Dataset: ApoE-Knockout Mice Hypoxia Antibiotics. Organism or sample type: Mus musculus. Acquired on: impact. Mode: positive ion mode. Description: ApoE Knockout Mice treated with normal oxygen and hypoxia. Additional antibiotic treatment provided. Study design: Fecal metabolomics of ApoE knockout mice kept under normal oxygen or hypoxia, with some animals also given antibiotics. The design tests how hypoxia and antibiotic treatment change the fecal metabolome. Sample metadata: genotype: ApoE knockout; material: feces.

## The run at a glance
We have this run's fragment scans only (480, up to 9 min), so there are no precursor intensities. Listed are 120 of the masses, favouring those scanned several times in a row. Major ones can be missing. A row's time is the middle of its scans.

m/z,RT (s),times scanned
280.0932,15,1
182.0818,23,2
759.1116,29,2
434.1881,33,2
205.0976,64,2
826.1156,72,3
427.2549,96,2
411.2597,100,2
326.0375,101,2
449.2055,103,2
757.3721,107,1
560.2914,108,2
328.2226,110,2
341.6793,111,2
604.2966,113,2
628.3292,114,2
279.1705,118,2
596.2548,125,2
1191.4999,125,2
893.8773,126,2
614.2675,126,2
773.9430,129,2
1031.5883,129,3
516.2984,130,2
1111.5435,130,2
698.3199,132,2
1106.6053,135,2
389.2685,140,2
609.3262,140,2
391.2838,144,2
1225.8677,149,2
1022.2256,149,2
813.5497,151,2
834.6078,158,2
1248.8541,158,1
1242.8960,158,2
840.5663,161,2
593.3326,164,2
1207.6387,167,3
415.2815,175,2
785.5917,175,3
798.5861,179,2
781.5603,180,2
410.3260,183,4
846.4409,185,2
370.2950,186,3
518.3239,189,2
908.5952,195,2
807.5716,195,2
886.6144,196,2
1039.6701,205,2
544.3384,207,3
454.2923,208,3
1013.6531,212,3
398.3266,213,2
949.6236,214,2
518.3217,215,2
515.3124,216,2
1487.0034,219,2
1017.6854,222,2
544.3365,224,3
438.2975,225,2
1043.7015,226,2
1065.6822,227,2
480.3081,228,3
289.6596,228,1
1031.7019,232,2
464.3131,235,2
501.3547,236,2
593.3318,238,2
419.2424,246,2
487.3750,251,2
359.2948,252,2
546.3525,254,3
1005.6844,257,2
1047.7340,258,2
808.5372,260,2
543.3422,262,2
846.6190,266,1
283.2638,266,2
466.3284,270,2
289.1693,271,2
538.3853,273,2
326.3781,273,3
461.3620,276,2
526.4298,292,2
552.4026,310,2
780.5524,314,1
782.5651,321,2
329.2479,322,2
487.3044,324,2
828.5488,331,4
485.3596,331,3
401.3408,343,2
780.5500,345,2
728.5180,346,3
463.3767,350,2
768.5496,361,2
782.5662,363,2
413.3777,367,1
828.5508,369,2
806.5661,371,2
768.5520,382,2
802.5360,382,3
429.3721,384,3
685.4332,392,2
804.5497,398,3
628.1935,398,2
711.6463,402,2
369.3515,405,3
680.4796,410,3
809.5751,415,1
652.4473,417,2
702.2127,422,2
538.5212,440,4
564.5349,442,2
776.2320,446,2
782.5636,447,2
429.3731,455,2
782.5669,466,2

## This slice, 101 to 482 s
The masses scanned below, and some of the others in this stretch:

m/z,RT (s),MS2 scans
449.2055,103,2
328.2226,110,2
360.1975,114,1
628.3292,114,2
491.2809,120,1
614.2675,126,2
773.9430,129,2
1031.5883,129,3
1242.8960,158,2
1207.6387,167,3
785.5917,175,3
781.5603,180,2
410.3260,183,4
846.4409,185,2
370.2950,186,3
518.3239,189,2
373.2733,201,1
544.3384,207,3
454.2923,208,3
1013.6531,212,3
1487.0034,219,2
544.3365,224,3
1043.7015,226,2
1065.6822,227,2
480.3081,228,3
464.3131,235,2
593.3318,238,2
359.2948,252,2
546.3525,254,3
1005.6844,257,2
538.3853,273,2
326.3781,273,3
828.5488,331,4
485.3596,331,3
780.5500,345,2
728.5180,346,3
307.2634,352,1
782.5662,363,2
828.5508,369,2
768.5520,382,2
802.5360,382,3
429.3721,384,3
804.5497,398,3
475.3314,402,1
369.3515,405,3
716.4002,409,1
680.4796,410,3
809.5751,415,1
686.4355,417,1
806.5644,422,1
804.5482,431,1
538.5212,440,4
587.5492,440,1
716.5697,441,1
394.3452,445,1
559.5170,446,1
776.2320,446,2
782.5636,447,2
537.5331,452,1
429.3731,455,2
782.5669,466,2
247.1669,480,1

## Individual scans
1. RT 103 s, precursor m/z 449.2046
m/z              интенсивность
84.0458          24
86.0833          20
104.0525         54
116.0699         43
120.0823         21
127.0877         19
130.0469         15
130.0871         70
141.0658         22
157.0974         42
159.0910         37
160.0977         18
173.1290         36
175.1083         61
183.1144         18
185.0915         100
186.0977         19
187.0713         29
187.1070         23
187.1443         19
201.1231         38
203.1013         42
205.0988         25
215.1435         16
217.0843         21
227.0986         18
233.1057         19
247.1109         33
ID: Fragment formulas: 185.0915 C8H13N2O3+, 175.1083 C7H15N2O3+, 130.0871 C6H12NO2+, 104.0525 C4H10NS+. Ion formula probably C18H33N4O7S+. Estimated probability 0.56.
Possible structures for C18H32N4O7S [M+H]+ (probability): CSCCC(NC(=O)C(NC(=O)C(N)C(C)O)C(C)O)C(=O)N1CCCC1C(=O)O, p=23%; other, p=77%

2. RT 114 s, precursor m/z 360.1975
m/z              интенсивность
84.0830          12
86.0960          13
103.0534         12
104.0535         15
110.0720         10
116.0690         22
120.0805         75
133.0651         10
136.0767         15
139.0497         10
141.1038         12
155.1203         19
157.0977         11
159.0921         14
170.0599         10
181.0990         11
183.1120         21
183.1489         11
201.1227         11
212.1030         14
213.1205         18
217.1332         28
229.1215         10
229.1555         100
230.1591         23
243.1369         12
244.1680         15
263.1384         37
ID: Low-mass fragments fit 159.0921 C10H11N2+, 157.0977 C7H13N2O2+, 139.0497 C6H7N2O2+, 120.0805 C8H10N+, 86.0960 C5H12N+. Possible markers: 120.0805 (phenylalanine immonium). No confident formula. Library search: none.

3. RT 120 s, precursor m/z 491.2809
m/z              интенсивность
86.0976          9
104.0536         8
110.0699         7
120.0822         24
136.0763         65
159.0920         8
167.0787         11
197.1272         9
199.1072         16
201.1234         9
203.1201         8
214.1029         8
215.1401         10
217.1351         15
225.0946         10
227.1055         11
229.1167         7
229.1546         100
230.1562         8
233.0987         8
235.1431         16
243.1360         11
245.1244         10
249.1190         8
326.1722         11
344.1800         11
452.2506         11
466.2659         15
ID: Low-mass fragments fit 159.0920 C10H11N2+, 136.0763 C8H10NO+. Possible markers: 136.0763 (tyrosine immonium). No confident formula. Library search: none.

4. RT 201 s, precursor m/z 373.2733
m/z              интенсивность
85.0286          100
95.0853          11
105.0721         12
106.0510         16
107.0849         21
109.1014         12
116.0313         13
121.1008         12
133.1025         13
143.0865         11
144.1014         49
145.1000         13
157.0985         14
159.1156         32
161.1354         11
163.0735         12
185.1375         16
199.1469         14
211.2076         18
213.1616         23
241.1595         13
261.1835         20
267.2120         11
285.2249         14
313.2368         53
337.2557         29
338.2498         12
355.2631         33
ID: Mass differences fit H2O to 355.2631. The ion is C24H37O3+.

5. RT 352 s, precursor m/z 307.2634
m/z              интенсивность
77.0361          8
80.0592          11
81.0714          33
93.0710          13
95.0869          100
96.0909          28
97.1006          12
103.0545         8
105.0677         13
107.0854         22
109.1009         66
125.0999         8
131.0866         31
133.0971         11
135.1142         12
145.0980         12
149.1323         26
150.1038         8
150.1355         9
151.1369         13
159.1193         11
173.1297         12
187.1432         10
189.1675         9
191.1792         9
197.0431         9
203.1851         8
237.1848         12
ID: The ion is C20H35O2+.

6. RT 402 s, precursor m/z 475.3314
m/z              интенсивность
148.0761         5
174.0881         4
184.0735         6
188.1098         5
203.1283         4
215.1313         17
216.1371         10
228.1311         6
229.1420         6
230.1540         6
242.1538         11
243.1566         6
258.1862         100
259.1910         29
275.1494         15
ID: Ion formula probably C31H43N2O2+. This scan alone may not settle the call. Estimated probability 0.74.

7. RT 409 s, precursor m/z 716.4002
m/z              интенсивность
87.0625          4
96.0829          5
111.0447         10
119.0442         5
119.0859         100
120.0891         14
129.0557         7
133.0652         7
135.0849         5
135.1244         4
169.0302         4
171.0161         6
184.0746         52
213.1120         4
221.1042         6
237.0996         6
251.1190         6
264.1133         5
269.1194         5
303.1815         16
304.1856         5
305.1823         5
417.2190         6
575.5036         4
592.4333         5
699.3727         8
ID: Low-mass fragments fit 119.0859 C9H11+, 111.0447 C6H7O2+. Formula candidates: C36H60N3NaO8P+, score 0.44. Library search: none.

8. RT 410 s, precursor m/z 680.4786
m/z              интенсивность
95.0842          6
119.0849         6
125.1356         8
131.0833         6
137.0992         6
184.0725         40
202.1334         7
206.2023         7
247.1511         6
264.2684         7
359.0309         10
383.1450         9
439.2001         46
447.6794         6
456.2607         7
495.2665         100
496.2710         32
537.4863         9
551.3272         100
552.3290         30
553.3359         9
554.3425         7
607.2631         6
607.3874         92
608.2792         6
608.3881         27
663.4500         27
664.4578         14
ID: Ion formula probably C42H67NO4P+. This scan alone may not settle the call.

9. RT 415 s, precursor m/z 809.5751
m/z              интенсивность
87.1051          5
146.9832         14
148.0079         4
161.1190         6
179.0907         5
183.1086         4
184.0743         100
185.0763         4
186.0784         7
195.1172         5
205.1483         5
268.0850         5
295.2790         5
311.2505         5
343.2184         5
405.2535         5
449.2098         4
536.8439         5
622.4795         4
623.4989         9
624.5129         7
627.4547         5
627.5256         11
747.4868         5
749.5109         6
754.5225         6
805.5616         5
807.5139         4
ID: Ion formula probably C45H82N2O8P+. This scan alone may not settle the call. Estimated probability 0.55.

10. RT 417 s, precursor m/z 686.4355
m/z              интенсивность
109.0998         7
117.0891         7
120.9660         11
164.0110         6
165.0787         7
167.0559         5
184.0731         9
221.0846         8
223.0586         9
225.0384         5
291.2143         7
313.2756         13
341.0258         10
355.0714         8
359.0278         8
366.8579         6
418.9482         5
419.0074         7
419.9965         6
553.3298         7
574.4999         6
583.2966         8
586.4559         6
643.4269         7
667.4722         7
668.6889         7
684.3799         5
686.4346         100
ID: A weak lead: PS O-28:1, C34H66NO9P, [M+Na]+.

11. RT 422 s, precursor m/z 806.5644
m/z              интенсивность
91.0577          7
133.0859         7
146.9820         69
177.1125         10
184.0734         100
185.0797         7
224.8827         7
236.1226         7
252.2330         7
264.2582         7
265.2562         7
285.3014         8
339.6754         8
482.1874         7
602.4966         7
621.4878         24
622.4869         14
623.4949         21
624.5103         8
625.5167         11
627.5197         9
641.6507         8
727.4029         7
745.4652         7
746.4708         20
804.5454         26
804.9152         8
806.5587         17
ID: Ion C46H81NO8P+, likely [M+H]+ of C46H80NO8P; structure open. Estimated probability 0.74. Likely class: Glycerophospholipids. This scan alone may not settle the call.

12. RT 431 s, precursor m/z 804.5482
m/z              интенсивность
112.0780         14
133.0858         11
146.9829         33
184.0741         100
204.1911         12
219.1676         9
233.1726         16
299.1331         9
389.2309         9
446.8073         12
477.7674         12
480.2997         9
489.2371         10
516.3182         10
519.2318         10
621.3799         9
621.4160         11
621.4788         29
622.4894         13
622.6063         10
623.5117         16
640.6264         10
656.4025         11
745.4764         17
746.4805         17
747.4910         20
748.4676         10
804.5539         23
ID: Mass differences fit C3H9N to 745.4764. The ion is C44H80NNaO8P+. Estimated probability 0.92. Likely class: Glycerophospholipids. This scan alone may not settle the call.

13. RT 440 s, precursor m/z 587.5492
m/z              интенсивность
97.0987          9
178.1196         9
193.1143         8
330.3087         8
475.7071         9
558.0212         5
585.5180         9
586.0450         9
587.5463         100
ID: Ion formula probably C36H72N2NaO2+. This ion alone may not settle the call.

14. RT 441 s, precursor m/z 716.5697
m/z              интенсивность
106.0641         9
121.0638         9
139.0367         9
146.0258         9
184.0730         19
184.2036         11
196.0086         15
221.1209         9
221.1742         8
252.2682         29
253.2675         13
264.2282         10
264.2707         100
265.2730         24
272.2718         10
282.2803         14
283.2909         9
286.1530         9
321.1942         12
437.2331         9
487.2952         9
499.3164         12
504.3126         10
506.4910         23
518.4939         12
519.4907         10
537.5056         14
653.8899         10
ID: The ion is C40H78NO9+. This scan alone may not settle the call.

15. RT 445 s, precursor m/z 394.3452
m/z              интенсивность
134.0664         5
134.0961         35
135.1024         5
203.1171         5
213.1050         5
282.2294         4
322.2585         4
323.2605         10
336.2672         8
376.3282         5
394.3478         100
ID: Likely DODPA, CC(C)(C)CC(C)(C)c1ccc(Nc2ccc(C(C)(C)CC(C)(C)C)cc2)cc1 (C28H43N, [M+H]+). Estimated probability 0.74. Likely class: Benzene and substituted derivatives.
Possible structures for C28H43N [M+H]+ (probability): DODPA, CC(C)(C)CC(C)(C)c1ccc(Nc2ccc(C(C)(C)CC(C)(C)C)cc2)cc1, p=74%; CCC(C)CC(C)(C)c1ccc(Nc2ccc(C(C)(C)CC(C)(C)C)cc2)cc1, p=4%; other, p=22%

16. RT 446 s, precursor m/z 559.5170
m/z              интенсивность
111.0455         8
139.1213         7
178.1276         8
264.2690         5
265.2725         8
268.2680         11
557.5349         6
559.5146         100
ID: The ion is C34H68N2NaO2+. This ion alone may not settle the call.

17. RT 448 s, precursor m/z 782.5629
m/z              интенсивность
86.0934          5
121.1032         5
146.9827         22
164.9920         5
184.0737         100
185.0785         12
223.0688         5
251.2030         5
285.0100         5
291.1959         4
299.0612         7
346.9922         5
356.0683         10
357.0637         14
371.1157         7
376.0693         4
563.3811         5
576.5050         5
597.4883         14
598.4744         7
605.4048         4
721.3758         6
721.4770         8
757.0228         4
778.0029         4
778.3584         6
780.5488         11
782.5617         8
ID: Ion formula probably C42H82NNaO8P+. This scan alone may not settle the call. Estimated probability 0.81.

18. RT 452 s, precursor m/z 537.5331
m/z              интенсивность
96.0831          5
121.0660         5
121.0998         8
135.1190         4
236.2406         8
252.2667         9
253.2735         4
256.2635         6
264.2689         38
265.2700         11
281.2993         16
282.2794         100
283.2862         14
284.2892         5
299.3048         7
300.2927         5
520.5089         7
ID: Assigned product ions: 520.5089 C34H66NO2+, 299.3048 C18H39N2O+, 282.2794 C18H36NO+, 264.2689 C18H34N+, 256.2635 C16H34NO+. Ion formula probably C34H69N2O2+. Estimated probability 0.63.
Possible structures for C34H68N2O2 [M+H]+ (probability): N-[2-(hexadecanoylamino)ethyl]hexadecanamide, CCCCCCCCCCCCCCCC(=O)NCCNC(=O)CCCCCCCCCCCCCCC, p=33%; N-(2-aminoethyl)-N-hexadecanoylhexadecanamide, CCCCCCCCCCCCCCCC(=O)N(CCN)C(=O)CCCCCCCCCCCCCCC, p=4%; other, p=63%

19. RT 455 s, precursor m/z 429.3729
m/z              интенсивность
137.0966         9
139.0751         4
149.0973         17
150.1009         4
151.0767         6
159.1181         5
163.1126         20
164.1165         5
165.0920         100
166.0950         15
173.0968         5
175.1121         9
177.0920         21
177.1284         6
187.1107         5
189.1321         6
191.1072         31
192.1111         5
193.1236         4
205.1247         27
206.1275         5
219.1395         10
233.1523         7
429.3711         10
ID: Ion C29H49O2+, likely [M+H]+ of C29H48O2; structure open. Estimated probability 0.72. Likely class: Prenol lipids.

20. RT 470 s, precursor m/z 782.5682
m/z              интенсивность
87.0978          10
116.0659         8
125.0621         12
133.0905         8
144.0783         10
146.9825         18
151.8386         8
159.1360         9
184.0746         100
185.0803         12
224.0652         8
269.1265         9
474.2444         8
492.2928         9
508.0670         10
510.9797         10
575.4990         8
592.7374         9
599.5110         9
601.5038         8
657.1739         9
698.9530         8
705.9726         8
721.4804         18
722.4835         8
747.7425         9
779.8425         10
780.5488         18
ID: Ion formula probably C44H81NO8P+.

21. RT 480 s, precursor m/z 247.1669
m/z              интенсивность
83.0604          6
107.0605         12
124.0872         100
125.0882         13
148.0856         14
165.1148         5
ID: Possibly a dimer of the ion at 124.0872. Low-mass fragments fit 124.0872 C6H10N3+, 83.0604 C4H7N2+. No confident formula. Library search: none.

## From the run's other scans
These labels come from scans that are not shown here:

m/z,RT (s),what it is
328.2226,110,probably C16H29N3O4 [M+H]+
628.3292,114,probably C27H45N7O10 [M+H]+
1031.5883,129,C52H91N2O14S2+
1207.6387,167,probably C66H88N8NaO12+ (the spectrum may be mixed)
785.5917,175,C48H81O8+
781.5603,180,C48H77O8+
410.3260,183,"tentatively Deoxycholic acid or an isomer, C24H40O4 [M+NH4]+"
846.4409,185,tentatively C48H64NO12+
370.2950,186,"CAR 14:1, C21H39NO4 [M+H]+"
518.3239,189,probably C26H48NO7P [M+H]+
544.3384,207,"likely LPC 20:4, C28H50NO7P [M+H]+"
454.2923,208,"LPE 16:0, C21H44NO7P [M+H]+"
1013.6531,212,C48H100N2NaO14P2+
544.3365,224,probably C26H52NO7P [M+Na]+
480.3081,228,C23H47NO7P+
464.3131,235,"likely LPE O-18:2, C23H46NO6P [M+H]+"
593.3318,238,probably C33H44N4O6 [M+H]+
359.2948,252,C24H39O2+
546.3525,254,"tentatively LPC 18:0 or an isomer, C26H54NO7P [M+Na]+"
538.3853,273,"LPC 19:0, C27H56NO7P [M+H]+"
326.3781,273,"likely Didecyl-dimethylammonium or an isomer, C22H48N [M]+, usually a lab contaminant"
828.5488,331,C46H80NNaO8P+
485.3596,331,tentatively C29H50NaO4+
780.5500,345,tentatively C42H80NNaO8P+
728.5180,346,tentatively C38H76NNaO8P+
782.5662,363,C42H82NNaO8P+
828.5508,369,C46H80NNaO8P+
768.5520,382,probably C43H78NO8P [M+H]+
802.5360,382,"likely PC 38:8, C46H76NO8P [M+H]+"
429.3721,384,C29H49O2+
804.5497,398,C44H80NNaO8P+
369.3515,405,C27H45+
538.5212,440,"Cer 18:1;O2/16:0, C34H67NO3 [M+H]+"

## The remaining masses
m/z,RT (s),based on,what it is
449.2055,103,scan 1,tentatively C18H33N4O7S+
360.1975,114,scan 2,not assigned
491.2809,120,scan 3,not assigned
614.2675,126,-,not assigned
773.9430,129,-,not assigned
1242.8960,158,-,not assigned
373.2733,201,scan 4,probably C24H37O3+
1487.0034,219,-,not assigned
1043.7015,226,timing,probably [2M+H]+ of the molecule that gives 544.3365 (C26H52NO7P)
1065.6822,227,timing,probably [2M+Na]+ of the molecule that gives 544.3365 (C26H52NO7P)
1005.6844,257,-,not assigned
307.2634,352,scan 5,probably C20H35O2+
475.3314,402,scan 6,tentatively C31H43N2O2+
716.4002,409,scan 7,not assigned
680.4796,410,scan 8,tentatively C42H67NO4P+
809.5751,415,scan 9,tentatively C45H82N2O8P+
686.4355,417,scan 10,"tentatively PS O-28:1, C34H66NO9P [M+Na]+"
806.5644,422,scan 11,probably C46H80NO8P [M+H]+
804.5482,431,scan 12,probably C44H80NNaO8P+
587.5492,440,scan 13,tentatively C36H72N2NaO2+
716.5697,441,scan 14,probably C40H78NO9+
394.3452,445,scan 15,"likely DODPA, C28H43N [M+H]+, usually a lab contaminant"
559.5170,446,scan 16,probably C34H68N2NaO2+
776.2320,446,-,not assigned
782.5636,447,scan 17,tentatively C42H82NNaO8P+
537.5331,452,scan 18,tentatively C34H69N2O2+
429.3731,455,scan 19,probably C29H48O2 [M+H]+
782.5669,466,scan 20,tentatively C44H81NO8P+
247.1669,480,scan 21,not assigned

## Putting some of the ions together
- At 224 s, 3 masses probably come from one molecule, C26H52NO7P: 544.3365 [M+Na]+, 1043.7015 [2M+H]+ and 1065.6822 [2M+Na]+.